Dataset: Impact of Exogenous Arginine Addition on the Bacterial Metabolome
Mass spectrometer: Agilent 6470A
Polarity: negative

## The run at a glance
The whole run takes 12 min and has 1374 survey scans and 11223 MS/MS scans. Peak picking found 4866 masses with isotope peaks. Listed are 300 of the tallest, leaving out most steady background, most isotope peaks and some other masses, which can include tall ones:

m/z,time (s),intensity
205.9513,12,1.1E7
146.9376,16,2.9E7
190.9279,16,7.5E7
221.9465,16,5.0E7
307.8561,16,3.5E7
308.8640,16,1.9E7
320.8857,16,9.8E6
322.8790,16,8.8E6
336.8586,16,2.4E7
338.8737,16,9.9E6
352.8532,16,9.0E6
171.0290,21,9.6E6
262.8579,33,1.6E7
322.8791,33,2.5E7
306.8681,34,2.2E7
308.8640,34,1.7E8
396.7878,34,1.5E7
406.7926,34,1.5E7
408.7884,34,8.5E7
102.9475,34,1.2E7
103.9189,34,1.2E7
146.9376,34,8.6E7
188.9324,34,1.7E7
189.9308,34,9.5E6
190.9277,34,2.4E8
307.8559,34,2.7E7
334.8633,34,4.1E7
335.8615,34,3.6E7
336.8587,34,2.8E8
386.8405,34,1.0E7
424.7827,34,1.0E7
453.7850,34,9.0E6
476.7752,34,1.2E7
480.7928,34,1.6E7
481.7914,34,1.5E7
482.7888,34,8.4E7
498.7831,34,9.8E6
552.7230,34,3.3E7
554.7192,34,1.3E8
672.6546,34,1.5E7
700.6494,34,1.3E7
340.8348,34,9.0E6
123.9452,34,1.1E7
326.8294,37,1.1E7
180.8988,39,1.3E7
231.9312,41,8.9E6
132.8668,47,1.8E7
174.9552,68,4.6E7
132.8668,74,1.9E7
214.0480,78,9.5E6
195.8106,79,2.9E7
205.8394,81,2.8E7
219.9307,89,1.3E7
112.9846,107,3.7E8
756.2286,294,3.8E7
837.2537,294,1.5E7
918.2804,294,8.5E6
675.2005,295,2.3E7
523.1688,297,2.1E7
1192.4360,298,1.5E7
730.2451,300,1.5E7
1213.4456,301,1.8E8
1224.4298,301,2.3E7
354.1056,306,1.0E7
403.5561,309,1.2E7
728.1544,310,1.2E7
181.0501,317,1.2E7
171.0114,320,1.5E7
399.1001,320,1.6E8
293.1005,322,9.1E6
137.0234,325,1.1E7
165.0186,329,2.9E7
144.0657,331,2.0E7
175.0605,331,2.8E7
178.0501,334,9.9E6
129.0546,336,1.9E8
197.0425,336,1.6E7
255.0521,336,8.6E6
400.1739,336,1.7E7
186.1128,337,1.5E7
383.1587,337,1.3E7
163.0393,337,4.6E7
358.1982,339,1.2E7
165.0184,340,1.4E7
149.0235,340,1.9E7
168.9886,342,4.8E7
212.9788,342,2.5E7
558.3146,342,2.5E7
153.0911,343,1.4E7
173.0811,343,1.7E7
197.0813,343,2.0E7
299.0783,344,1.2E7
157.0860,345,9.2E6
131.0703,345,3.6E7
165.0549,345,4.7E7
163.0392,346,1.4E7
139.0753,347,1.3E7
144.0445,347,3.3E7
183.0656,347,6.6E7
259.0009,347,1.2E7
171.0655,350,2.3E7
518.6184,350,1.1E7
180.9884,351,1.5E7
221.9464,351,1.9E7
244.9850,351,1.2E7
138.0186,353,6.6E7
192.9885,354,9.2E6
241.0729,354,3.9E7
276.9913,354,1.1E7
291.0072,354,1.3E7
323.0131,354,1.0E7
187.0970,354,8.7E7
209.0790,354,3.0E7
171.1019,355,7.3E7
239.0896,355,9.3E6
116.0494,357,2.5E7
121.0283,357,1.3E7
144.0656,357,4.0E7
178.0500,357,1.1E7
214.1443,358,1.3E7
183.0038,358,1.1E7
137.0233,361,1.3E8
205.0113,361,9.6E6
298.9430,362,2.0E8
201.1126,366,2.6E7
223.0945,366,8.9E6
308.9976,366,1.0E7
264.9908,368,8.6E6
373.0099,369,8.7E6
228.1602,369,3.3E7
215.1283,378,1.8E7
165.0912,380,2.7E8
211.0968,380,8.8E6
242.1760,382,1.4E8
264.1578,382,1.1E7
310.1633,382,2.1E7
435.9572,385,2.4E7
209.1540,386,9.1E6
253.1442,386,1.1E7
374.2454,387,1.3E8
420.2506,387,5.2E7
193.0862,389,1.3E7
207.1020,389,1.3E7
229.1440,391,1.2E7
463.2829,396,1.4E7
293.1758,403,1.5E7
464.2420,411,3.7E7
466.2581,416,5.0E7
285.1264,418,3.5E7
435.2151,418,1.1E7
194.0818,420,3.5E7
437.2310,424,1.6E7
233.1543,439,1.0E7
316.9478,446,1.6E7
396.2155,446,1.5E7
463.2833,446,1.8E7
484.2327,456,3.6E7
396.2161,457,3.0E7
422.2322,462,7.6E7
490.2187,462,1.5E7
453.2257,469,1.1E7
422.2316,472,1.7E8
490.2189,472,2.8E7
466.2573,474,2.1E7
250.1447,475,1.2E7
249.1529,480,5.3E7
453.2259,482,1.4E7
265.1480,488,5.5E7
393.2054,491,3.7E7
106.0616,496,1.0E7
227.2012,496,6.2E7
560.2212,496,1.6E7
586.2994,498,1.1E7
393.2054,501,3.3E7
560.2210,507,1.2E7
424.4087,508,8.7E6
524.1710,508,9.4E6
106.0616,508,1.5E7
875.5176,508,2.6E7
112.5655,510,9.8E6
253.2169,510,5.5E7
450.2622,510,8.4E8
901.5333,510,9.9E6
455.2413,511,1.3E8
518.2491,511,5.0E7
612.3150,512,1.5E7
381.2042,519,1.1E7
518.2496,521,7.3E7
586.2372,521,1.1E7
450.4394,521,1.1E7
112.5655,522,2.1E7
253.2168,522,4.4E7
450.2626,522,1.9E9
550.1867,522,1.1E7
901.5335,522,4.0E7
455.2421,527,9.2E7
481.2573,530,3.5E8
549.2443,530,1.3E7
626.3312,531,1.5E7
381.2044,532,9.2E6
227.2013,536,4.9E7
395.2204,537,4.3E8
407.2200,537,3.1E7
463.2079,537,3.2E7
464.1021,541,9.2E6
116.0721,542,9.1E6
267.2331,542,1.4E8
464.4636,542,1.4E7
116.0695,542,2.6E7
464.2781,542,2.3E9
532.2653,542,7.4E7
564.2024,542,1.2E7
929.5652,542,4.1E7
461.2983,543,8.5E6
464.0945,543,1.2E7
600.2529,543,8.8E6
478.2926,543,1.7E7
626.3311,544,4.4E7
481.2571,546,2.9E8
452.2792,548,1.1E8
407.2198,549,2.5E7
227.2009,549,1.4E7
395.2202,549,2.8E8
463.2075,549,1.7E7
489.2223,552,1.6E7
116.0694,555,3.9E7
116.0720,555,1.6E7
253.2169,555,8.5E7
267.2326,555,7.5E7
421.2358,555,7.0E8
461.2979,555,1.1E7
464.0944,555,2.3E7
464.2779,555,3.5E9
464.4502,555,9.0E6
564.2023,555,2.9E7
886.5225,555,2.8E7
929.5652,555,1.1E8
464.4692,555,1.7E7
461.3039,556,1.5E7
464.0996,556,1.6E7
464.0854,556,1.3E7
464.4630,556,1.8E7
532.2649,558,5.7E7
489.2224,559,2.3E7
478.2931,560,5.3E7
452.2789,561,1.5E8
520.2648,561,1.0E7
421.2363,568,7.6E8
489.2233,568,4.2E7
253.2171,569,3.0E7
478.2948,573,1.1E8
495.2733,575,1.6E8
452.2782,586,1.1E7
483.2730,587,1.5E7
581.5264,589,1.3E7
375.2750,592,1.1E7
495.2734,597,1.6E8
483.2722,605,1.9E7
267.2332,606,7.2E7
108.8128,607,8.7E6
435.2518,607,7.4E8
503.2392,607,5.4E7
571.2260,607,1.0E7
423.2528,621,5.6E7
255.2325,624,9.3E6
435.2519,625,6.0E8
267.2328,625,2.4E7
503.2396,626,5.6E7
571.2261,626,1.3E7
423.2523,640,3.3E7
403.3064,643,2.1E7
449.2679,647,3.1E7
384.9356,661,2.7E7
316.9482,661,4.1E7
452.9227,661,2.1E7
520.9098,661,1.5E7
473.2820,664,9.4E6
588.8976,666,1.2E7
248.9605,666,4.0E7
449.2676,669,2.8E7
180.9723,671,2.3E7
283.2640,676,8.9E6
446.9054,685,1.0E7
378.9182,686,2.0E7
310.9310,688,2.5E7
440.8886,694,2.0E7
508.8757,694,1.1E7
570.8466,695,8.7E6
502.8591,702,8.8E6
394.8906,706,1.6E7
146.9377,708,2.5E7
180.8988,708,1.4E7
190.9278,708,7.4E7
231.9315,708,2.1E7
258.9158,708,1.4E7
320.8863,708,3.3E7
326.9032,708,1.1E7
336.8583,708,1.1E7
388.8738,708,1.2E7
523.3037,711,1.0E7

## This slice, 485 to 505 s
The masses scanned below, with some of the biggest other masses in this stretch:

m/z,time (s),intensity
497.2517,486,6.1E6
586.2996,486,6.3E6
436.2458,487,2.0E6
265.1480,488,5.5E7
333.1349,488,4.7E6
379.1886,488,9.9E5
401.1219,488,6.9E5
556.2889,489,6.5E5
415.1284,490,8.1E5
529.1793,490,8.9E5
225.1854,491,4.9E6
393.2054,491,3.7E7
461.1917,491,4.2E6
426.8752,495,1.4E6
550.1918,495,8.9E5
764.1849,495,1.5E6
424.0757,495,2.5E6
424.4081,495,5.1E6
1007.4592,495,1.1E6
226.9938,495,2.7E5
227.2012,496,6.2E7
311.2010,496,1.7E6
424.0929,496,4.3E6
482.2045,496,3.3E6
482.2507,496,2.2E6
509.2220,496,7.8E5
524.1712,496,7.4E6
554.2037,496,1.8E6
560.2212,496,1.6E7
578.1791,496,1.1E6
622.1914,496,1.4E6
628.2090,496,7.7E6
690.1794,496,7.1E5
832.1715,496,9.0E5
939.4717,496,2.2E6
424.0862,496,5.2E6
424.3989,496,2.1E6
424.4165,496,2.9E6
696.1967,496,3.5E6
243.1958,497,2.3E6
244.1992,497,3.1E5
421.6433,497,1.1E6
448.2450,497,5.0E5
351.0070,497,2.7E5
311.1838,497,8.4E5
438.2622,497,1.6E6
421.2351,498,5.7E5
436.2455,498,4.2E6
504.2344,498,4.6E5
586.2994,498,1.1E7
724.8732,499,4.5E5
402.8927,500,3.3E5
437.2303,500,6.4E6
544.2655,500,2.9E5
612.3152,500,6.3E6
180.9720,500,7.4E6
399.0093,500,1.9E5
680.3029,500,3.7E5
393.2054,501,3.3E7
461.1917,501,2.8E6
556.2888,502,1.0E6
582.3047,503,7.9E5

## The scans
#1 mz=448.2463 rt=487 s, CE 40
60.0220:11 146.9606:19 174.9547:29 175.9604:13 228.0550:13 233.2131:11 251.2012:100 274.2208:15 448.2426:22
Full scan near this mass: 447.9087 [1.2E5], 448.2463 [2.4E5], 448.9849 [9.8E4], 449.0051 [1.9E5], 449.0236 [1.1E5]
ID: Ion C21H39NO7P-, likely [M-H]- of C21H40NO7P; structure open.
Assigned peaks: 448.2426 = C21H39NO7P- precursor; 251.2012 = C16H27O2-

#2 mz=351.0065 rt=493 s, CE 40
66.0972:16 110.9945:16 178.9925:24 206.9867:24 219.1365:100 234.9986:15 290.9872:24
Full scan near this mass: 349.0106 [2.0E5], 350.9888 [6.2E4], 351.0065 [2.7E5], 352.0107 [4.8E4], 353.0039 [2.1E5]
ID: Likely inorganic or metal-containing ion. This scan alone may not settle the call.

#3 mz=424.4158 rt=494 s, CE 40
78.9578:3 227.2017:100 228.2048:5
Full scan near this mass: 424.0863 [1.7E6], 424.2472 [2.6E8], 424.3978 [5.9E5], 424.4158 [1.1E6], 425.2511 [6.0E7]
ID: Tentative formulas, best first: C27H54NO2-, score 0.77. Top candidate: [M-H]- of C27H55NO2. The spectrum may be mixed.

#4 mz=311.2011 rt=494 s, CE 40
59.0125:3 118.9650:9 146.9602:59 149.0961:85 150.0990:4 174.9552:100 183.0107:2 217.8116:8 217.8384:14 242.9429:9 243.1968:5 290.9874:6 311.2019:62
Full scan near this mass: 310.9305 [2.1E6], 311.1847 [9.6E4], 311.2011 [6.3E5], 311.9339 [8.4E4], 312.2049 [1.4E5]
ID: Best ion formula, uncertain: C21H27O2-. Some main peaks are unassigned, so the spectrum may be mixed. The spectrum may be mixed.

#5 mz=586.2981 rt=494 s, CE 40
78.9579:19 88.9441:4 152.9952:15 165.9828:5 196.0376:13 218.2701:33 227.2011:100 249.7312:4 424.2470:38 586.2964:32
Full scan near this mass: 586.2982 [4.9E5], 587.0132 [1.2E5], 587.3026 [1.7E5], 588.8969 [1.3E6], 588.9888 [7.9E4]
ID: Best ion formula, uncertain: C25H49NO12P-. Class: Glycerophospholipids.
Assigned peaks: 586.2964 = C25H49NO12P- precursor; 424.2470 = C19H39NO7P-; 227.2011 = C14H27O2-; 152.9952 = C3H6O5P-; 78.9579 = O3P-
Chance of each structure for C25H50NO12P [M-H]-: CCCCCCCCCCCCCC(=O)OCC(O)COP(=O)(O)OCCNCC1(O)OCC(O)C(O)C1O (in silico) 0.10; not listed 0.90

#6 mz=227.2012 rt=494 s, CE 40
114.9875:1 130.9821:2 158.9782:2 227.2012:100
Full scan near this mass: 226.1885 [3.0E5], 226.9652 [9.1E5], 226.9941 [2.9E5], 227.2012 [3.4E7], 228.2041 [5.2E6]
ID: Best ion formula, uncertain: C14H27O2-. This scan alone may not settle the call.

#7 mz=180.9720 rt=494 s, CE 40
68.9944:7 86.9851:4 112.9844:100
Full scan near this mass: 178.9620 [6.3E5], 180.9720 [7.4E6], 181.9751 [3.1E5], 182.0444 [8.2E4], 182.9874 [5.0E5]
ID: Likely inorganic or metal-containing ion.

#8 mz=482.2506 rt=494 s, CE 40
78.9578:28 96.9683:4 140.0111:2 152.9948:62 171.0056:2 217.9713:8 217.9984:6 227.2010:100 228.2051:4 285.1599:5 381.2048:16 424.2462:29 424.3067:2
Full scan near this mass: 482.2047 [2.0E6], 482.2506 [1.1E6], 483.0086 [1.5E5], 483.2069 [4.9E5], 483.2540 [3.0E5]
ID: Best ion formula, uncertain: C21H41NO9P-. The spectrum may be mixed.
Assigned peaks: 424.2462 = C19H39NO7P- (C2H2O2 lost); 285.1599 = C15H26O3P-; 227.2010 = C14H27O2-; 217.9713 = C2H5NO9P-; 152.9948 = C3H6O5P-; 78.9578 = O3P-

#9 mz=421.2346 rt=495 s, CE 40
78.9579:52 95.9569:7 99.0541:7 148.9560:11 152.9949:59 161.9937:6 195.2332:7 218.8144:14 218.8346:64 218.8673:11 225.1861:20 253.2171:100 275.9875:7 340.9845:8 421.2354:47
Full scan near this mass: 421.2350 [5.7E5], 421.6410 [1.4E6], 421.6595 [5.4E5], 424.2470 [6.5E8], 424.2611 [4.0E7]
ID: Ion C20H38O7P-, likely [M-H]- of C20H39O7P; structure open. Class: Glycerophospholipids. This scan alone may not settle the call. The spectrum may be mixed.
Assigned peaks: 421.2354 = C20H38O7P- precursor; 253.2171 = C16H29O2-; 225.1861 = C14H25O2-; 152.9949 = C3H6O5P-; 78.9579 = O3P-
Chance of each structure for C20H39O7P [M-H]-: CCCCCCC=CCCCCCCCC(=O)OCC(O)COP(=O)(O)OC (in silico) 0.16; CCCCCCC=CCCCCCCCC(=O)OC(CO)COP(=O)(O)OC (in silico) 0.03; not listed 0.81

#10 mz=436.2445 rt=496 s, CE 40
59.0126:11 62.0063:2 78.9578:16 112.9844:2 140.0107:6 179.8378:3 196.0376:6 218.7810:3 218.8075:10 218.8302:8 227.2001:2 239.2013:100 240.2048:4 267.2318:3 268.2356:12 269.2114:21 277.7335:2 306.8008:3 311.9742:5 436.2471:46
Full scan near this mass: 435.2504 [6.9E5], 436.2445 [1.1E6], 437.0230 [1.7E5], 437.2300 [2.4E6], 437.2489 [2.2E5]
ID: Fragments are those of a lysophosphatidylethanolamine. Mass fits LPE 15:1, C20H40NO7P, as [M-H]-.
Assigned peaks: 436.2471 = C20H39NO7P- precursor; 269.2114 = C16H29O3-; 239.2013 = C15H27O2-; 140.0107 = C2H7NO4P-; 78.9578 = O3P-; 59.0126 = C2H3O2-

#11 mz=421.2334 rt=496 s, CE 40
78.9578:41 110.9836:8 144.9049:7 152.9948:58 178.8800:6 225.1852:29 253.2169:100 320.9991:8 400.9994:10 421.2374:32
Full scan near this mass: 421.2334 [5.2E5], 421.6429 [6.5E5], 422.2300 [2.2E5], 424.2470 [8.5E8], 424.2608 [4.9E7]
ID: Ion C20H38O7P-, likely [M-H]- of C20H39O7P; structure open.
Assigned peaks: 421.2374 = C20H38O7P- precursor; 253.2169 = C16H29O2-; 225.1852 = C14H25O2-; 152.9948 = C3H6O5P-; 110.9836 = CH4O4P-; 78.9578 = O3P-
Chance of each structure for C20H39O7P [M-H]-: CCCCCCC=CCCCCCCCC(=O)OCC(O)COP(=O)(O)OC (in silico) 0.17; CCCCCCC=CCCCCCCCC(=O)OC(CO)COP(=O)(O)OC (in silico) 0.04; not listed 0.79

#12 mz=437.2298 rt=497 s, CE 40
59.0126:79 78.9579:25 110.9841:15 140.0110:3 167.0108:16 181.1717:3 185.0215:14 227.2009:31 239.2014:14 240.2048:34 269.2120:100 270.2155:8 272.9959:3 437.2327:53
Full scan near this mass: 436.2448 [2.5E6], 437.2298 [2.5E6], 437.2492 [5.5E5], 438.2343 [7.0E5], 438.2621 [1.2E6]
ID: Ion C20H38O8P-, likely [M-H]- of C20H39O8P; structure open. Class: Glycerophospholipids.
Assigned peaks: 437.2327 = C20H38O8P- precursor; 269.2120 = C16H29O3-; 239.2014 = C15H27O2-; 227.2009 = C14H27O2-; 110.9841 = CH4O4P-; 78.9579 = O3P-; 59.0126 = C2H3O2-

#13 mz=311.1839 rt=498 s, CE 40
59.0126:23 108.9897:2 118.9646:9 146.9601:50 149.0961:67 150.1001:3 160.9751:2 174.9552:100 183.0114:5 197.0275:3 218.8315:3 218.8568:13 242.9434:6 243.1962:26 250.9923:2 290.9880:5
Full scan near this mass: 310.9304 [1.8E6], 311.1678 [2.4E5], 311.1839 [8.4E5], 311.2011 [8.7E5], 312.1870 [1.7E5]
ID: Best ion formula, uncertain: C15H28NaO5-. Another ion of the same compound would help confirm this. The spectrum may be mixed.

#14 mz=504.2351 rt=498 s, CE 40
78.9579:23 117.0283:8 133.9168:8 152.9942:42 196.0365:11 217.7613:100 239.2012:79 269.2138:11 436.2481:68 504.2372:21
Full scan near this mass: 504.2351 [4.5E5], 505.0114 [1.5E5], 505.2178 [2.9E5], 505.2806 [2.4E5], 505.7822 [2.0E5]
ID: Comes out with scan 10, and the two masses fit one molecule, C20H40NO7P, as [M-H]- there and [M-H+HCOONa]- here. The ion is then C21H40NNaO9P-.

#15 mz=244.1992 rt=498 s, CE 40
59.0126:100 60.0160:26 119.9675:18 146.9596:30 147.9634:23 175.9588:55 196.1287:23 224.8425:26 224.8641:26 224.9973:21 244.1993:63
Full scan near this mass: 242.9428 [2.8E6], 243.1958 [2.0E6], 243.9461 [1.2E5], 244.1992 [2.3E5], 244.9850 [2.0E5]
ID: Best ion formula, uncertain: C14H27O3-. The selected precursor is its M+1 isotope peak.

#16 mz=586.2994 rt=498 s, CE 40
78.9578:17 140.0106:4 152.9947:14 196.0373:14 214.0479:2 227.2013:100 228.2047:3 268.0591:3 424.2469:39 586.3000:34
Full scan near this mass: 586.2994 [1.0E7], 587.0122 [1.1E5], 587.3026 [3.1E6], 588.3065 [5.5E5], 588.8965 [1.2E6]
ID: Best ion formula, uncertain: C25H49NO12P-.
Assigned peaks: 586.3000 = C25H49NO12P- precursor; 424.2469 = C19H39NO7P-; 227.2013 = C14H27O2-; 152.9947 = C3H6O5P-; 140.0106 = C2H7NO4P-; 78.9578 = O3P-
Chance of each structure for C25H50NO12P [M-H]-: CCCCCCCCCCCCCC(=O)OCC(O)COP(=O)(O)OCCNCC1(O)OCC(O)C(O)C1O (in silico) 0.10; not listed 0.90

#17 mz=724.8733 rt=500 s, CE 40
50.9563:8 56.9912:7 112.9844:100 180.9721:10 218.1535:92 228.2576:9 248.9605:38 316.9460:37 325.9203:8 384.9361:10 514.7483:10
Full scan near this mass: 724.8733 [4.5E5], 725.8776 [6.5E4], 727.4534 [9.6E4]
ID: Likely salt cluster ion: C11H7O18F6Na8-.

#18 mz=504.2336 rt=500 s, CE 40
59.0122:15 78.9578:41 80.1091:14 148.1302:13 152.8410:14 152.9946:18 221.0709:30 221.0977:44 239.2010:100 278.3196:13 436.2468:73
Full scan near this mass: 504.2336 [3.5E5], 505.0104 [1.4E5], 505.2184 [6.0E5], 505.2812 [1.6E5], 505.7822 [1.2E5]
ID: Elutes with scan 10, and the two masses fit one molecule, C20H40NO7P, as [M-H]- there and [M-H+HCOONa]- here. That would make the ion C21H40NNaO9P-.
Assigned peaks: 239.2010 = C15H27O2-; 221.0977 = C16H13O-; 78.9578 = O3P-; 59.0122 = C2H3O2-

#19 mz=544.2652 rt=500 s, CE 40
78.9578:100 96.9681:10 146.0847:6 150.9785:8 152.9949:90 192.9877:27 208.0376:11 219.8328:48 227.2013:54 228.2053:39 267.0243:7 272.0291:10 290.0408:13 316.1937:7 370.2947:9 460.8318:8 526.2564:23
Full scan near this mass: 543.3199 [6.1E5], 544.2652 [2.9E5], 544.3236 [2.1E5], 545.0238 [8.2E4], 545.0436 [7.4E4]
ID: Likely the lipid LPS 18:1 (C24H46NO9P, [M+Na-2H]-). Another ion of the same compound would help confirm this. The spectrum may be mixed.
Assigned peaks: 526.2564 = C24H42NNaO8P- (H2O lost); 227.2013 = C14H27O2-; 96.9681 = H2O4P-; 78.9578 = O3P-

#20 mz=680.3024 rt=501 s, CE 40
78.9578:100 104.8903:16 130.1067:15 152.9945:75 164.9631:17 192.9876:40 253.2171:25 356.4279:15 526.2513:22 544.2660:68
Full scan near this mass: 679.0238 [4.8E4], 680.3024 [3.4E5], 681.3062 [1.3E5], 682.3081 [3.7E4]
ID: Best ion formula, uncertain: C28H52NNaO14P-. Another ion of the same compound would help confirm this.
Assigned peaks: 253.2171 = C16H29O2-; 78.9578 = O3P-

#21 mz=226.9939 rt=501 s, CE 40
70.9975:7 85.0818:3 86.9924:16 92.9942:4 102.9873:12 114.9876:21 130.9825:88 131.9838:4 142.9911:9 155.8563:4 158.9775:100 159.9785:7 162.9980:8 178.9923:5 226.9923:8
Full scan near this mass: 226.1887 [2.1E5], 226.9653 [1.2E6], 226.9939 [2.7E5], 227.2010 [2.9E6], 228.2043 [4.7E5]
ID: Best ion formula, uncertain: C5H2F7O2-. This spectrum alone may not be enough to confirm it. Some main peaks are unassigned, so the spectrum may be mixed. The spectrum may be mixed.

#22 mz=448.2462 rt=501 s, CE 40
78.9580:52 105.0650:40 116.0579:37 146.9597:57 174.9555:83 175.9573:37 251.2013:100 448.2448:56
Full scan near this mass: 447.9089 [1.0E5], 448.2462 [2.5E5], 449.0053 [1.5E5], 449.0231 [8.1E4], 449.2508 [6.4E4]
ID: The ion is C21H39NO7P-. This scan alone may not settle the call.

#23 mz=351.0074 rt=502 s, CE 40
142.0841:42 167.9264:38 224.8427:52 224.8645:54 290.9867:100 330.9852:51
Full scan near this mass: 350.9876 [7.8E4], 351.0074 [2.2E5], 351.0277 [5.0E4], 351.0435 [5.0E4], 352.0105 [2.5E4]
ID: Likely inorganic or metal-containing ion.

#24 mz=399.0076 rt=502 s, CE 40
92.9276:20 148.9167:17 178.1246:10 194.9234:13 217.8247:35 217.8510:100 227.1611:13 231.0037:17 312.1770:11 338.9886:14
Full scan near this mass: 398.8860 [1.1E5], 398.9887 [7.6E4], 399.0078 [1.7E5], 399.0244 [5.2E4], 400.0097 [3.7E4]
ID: Likely inorganic or metal-containing ion. The spectrum may be mixed.

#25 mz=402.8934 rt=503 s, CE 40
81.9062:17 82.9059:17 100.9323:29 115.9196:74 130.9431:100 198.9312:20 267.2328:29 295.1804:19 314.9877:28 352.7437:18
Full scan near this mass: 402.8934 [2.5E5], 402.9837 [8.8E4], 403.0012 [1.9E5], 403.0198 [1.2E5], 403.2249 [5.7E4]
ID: Likely inorganic or metal-containing ion. The spectrum may be mixed.

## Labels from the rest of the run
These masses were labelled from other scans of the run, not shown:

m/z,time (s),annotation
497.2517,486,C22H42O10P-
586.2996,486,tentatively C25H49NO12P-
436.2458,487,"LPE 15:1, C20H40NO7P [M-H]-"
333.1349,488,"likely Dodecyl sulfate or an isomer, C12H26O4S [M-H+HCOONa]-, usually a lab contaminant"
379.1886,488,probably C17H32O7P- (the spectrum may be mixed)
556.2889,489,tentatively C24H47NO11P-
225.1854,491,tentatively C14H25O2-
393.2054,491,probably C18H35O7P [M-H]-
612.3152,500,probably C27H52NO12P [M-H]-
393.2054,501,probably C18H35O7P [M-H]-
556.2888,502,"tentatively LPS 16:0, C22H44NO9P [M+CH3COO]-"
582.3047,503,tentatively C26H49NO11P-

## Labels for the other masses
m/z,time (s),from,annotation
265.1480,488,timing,"probably [M-H]- of the molecule that gives 333.1349 (likely Dodecyl sulfate or an isomer), usually a lab contaminant"
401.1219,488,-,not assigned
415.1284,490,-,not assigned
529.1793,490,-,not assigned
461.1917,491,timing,probably [M-H+HCOONa]- of the molecule that gives 393.2054 (C18H35O7P)
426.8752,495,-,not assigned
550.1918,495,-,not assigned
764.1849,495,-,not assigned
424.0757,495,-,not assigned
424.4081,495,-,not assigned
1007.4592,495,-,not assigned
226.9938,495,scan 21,tentatively C5H2F7O2- (the spectrum may be mixed)
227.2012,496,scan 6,tentatively C14H27O2-
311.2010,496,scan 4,tentatively C21H27O2- (the spectrum may be mixed)
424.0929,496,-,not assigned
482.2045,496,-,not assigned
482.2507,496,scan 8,tentatively C21H41NO9P- (the spectrum may be mixed)
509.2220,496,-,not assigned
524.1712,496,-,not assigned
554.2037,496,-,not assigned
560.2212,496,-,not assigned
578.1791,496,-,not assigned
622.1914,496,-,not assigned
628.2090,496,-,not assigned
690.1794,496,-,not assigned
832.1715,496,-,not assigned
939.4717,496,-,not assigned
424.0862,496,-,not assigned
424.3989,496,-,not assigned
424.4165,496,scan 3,not assigned
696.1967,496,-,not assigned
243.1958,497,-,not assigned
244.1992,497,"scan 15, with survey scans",probably an isotope peak of 243.1958
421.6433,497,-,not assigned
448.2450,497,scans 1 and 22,probably C21H40NO7P [M-H]-
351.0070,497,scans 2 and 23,probably an inorganic or metal-containing ion
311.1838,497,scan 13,tentatively C15H28NaO5- (the spectrum may be mixed)
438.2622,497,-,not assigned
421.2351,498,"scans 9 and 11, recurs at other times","probably C20H39O7P [M-H]- (the spectrum may be mixed) (perhaps background, or a peak's tail)"
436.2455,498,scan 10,"LPE 15:1, C20H40NO7P [M-H]-"
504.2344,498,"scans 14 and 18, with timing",probably [M-H+HCOONa]- of the molecule that gives 436.2455 (LPE 15:1)
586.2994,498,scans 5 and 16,tentatively C25H49NO12P-
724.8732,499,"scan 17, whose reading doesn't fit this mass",not assigned
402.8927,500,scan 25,probably an inorganic or metal-containing ion
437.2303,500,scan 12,probably C20H39O8P [M-H]-
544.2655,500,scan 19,"likely LPS 18:1, C24H46NO9P [M+Na-2H]- (the spectrum may be mixed)"
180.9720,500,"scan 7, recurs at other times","probably an inorganic or metal-containing ion (perhaps background, or a peak's tail)"
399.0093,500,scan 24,probably an inorganic or metal-containing ion
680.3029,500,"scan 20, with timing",probably [M-H+HCOONa]- of the molecule that gives 612.3152 (C27H52NO12P)
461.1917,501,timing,probably [M-H+HCOONa]- of the molecule that gives 393.2054 (C18H35O7P)

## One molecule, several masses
- At 488 s, 2 masses probably come from one molecule, likely Dodecyl sulfate or an isomer (C12H26O4S), usually a lab contaminant: 333.1349 [M-H+HCOONa]- and 265.1480 [M-H]-.
- At 491 s, 2 masses probably come from one molecule, C18H35O7P: 393.2054 [M-H]- and 461.1917 [M-H+HCOONa]-.
- At 498 s, 2 masses probably come from one molecule, LPE 15:1 (C20H40NO7P): 436.2455 [M-H]- and 504.2344 [M-H+HCOONa]-.
- At 500 s, 2 masses probably come from one molecule, C27H52NO12P: 612.3152 [M-H]- and 680.3029 [M-H+HCOONa]-.
- At 501 s, 2 masses probably come from one molecule, C18H35O7P: 393.2054 [M-H]- and 461.1917 [M-H+HCOONa]-.